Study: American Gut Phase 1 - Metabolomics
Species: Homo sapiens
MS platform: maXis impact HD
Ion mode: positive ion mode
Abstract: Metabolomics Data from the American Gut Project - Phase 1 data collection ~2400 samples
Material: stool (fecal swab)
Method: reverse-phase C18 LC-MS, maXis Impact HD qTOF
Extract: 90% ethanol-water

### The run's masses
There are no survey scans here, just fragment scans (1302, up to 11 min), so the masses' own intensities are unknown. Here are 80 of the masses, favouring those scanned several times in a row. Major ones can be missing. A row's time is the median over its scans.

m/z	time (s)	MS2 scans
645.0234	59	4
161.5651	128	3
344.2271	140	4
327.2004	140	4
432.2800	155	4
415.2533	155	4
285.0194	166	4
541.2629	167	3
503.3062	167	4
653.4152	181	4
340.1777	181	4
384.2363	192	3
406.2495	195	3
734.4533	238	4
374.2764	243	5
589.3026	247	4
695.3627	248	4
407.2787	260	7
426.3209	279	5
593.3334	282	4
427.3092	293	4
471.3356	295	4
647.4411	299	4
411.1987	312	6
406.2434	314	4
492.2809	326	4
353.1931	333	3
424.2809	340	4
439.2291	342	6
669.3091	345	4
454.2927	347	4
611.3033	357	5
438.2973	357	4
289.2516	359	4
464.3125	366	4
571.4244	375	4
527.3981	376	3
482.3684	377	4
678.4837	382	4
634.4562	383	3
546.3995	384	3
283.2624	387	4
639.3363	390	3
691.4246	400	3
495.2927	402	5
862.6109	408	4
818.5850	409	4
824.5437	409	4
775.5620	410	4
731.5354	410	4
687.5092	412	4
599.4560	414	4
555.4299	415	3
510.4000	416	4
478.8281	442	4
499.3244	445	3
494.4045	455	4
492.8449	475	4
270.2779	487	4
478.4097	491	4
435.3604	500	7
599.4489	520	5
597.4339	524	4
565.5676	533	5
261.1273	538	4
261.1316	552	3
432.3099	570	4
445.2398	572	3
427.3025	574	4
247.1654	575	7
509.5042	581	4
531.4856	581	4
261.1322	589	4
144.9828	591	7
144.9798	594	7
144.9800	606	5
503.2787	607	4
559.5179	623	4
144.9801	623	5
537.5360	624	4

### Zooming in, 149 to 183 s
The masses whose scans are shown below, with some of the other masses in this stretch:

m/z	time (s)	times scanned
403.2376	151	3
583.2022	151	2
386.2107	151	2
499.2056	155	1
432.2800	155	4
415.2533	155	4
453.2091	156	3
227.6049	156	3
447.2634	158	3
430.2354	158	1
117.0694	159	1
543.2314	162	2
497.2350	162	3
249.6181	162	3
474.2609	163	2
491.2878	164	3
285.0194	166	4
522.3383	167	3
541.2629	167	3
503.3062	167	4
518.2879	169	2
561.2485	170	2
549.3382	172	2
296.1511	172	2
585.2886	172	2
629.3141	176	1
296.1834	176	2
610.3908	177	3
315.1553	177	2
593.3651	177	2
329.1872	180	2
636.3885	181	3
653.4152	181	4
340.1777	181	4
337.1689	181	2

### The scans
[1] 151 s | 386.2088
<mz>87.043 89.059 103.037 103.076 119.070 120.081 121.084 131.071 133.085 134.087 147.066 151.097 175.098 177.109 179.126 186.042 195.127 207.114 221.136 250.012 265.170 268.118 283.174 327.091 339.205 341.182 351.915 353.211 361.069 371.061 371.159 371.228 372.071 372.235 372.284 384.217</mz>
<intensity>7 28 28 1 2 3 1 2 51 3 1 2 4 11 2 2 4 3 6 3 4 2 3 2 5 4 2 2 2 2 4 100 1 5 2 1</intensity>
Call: Reads as magnesium adduct ion (MgC13H34N2O9+). A better scan would help confirm this. Estimated probability 0.61.

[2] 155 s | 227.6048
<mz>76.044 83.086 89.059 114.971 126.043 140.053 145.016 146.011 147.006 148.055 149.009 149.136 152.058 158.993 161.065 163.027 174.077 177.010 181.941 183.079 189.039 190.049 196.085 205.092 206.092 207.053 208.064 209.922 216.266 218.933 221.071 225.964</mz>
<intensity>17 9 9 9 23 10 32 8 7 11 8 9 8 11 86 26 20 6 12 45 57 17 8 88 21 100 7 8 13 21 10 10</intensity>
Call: No formula scored well. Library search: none.

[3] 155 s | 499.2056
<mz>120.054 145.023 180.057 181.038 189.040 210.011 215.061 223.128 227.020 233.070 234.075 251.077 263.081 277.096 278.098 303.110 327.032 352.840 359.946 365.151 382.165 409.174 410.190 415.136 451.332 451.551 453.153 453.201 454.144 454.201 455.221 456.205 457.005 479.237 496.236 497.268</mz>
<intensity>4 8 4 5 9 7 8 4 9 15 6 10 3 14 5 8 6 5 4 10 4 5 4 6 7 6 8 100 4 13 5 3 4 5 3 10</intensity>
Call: Mass differences fit CH2O2 to 453.201. Candidate ion formulas, none certain: C26H31N2O8+, score 0.34. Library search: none.

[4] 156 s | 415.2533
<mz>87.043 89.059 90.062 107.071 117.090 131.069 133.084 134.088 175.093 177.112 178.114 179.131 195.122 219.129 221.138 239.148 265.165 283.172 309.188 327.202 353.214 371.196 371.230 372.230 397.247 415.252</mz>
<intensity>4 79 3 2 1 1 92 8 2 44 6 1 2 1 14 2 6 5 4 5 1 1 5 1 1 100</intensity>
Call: [M+H]+, C18H38O10, OCCOCCOCCOCCOCCOCCOCCOCCOCCO, Nonaethylene glycol [level 2].
Annotated peaks:
89.059 C4H9O2+
107.071 C4H11O3+
131.069 C6H11O3+
177.112 C8H17O4+
195.122 C8H19O5+
221.138 C10H21O5+ (C8H18O5 lost)
239.148 C10H23O6+ (C8H16O4 lost)
265.165 C12H25O6+ (C6H14O4 lost)
309.188 C14H29O7+ (C4H10O3 lost)
327.202 C14H31O8+ (C4H8O2 lost)
353.214 C16H33O8+ (C2H6O2 lost)
415.252 C18H39O10+ (precursor)

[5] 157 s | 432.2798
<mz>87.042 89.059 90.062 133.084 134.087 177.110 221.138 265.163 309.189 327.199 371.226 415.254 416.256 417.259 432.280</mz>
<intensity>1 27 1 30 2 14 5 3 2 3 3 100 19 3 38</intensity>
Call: Comes out with scan 4, and together they fit one molecule, C18H38O10, as [M+H]+ there and [M+NH4]+ here. Likely Nonaethylene glycol, OCCOCCOCCOCCOCCOCCOCCOCCOCCO (C18H38O10, [M+NH4]+). Estimated probability 0.87. Class: Organooxygen compounds.
Possible structures for C18H38O10 [M+NH4]+ (probability):
Nonaethylene glycol, OCCOCCOCCOCCOCCOCCOCCOCCOCCO 0.87
something else 0.13
Annotated peaks:
89.059 C4H9O2+
221.138 C10H21O5+
415.254 C18H39O10+ (NH3 lost)
432.280 C18H42NO10+ (precursor)

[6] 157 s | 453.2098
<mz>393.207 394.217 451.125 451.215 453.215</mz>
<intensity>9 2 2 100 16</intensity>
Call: Elutes with scan 4, and the two masses fit one molecule, C18H38O10, as [M+H]+ there and [M+K]+ here. So this ion is probably C18H38KO10+.

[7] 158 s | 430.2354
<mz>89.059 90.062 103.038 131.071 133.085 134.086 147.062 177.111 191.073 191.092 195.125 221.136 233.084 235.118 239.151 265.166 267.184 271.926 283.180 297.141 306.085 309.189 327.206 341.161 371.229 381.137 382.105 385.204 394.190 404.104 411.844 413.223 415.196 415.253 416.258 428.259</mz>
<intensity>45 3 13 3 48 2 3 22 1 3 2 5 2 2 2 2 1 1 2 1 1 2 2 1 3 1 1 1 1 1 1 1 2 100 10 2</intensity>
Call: By mass alone: 103.038 C4H7O3+, 89.059 C4H9O2+. No formula scored well. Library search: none.

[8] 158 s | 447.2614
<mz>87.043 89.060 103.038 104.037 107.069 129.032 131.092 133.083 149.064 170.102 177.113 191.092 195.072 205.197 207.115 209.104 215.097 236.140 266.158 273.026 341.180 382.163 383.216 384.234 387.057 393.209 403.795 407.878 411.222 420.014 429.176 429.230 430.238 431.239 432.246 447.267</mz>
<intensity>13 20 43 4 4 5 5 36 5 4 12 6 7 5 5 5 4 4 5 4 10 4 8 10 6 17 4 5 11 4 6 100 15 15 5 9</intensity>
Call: By mass alone: 103.038 C4H7O3+, 89.060 C4H9O2+, 87.043 C4H7O2+. Candidate ion formulas, none certain: C20H39N4O5S+, score 0.17. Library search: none.

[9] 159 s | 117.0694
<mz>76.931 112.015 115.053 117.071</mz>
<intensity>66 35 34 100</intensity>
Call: Tentative composition C9H9+. May be an in-source fragment.

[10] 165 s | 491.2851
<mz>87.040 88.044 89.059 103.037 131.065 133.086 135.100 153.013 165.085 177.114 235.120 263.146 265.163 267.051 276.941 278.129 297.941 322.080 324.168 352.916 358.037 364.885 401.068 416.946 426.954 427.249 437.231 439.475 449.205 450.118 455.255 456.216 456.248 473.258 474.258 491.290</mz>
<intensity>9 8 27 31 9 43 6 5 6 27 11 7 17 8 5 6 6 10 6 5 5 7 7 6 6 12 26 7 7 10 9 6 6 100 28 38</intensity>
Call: Mass differences fit NH3 to 474.258. By mass alone: 89.059 C4H9O2+. No formula scored well. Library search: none.

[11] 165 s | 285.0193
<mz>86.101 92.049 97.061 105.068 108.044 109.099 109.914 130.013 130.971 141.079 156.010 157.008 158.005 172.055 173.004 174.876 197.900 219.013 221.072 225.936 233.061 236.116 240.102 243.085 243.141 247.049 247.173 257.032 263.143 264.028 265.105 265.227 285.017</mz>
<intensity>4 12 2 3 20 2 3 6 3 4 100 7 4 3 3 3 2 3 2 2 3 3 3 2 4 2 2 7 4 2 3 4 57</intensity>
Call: No formula scored well. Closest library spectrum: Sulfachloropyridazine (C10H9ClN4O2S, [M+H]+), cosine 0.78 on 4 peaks; too weak to name it.

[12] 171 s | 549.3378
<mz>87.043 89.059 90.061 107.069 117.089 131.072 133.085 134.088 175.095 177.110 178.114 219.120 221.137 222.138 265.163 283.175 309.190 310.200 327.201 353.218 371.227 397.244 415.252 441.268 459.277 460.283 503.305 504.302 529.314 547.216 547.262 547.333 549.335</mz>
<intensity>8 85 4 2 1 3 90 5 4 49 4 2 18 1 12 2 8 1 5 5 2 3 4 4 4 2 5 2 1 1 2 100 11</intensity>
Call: By mass alone: 89.059 C4H9O2+, 87.043 C4H7O2+. No formula scored well. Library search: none.

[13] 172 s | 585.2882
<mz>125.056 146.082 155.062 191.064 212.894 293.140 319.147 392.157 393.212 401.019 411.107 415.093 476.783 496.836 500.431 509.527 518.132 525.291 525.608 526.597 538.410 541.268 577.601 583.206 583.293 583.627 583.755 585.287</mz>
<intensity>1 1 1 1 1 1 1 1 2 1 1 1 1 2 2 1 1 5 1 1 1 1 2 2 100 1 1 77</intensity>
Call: Tentative composition C24H50KO13+. A better scan would help confirm this.

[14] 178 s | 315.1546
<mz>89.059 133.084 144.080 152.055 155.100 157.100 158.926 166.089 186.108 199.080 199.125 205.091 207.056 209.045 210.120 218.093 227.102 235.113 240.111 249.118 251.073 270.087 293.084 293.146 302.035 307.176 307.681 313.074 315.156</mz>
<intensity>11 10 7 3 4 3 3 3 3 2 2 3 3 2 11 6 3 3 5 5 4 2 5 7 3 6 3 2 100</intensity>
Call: By mass alone: 89.059 C4H9O2+. No formula scored well. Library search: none.

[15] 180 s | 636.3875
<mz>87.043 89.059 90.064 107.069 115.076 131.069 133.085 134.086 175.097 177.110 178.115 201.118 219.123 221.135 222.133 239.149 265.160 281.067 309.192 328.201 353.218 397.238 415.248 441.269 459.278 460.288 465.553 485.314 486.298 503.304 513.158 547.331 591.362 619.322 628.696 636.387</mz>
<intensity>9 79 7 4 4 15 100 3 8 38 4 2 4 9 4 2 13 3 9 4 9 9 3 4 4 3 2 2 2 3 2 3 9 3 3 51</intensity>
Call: By mass alone: 89.059 C4H9O2+, 87.043 C4H7O2+. No formula scored well. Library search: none.

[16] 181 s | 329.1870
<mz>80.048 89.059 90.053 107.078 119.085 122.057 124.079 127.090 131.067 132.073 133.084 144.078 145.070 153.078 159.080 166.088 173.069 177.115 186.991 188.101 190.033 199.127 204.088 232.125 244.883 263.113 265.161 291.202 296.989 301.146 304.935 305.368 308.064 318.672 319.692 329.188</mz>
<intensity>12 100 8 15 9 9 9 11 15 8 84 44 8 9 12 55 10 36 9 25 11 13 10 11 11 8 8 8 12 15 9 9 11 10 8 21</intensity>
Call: By mass alone: 119.085 C9H11+, 89.059 C4H9O2+. No formula scored well. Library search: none.

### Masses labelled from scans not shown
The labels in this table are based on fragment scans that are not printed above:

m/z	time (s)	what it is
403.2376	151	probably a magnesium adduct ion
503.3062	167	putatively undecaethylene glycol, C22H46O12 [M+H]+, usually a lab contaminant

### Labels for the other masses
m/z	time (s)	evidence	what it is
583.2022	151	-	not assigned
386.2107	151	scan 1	probably a magnesium adduct ion
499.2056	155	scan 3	not assigned
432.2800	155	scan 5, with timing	probably [M+NH4]+ of the molecule that gives 415.2533 (putatively Nonaethylene glycol), usually a lab contaminant
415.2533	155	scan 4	putatively Nonaethylene glycol, C18H38O10 [M+H]+, usually a lab contaminant
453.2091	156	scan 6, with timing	probably [M+K]+ of the molecule that gives 415.2533 (putatively Nonaethylene glycol), usually a lab contaminant
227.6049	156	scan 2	not assigned
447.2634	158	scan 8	not assigned
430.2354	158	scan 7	not assigned
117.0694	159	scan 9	tentatively C9H9+
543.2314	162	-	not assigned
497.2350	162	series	likely a PEG-type polymer or detergent, in a series 44.026 Da apart in neutral mass
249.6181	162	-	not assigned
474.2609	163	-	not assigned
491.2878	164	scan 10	not assigned
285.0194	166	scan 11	not assigned
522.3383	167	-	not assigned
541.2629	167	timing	probably [M+K]+ of the molecule that gives 503.3062 (putatively undecaethylene glycol), usually a lab contaminant
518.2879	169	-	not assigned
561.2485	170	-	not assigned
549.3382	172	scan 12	not assigned
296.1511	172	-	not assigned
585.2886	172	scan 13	tentatively C24H50KO13+, in a PEG-type series, so probably a contaminant
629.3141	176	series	likely a PEG-type polymer or detergent, in a series 44.026 Da apart in neutral mass
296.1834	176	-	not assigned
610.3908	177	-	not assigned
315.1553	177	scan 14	not assigned
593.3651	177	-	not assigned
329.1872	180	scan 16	not assigned
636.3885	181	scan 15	not assigned
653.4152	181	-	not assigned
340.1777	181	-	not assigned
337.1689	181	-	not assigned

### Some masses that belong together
- At 155 s, 3 masses probably come from one molecule, putatively Nonaethylene glycol (C18H38O10), usually a lab contaminant: 415.2533 [M+H]+, 432.2800 [M+NH4]+ and 453.2091 [M+K]+.
- At 167 s, 2 masses probably come from one molecule, putatively undecaethylene glycol (C22H46O12), usually a lab contaminant: 503.3062 [M+H]+ and 541.2629 [M+K]+.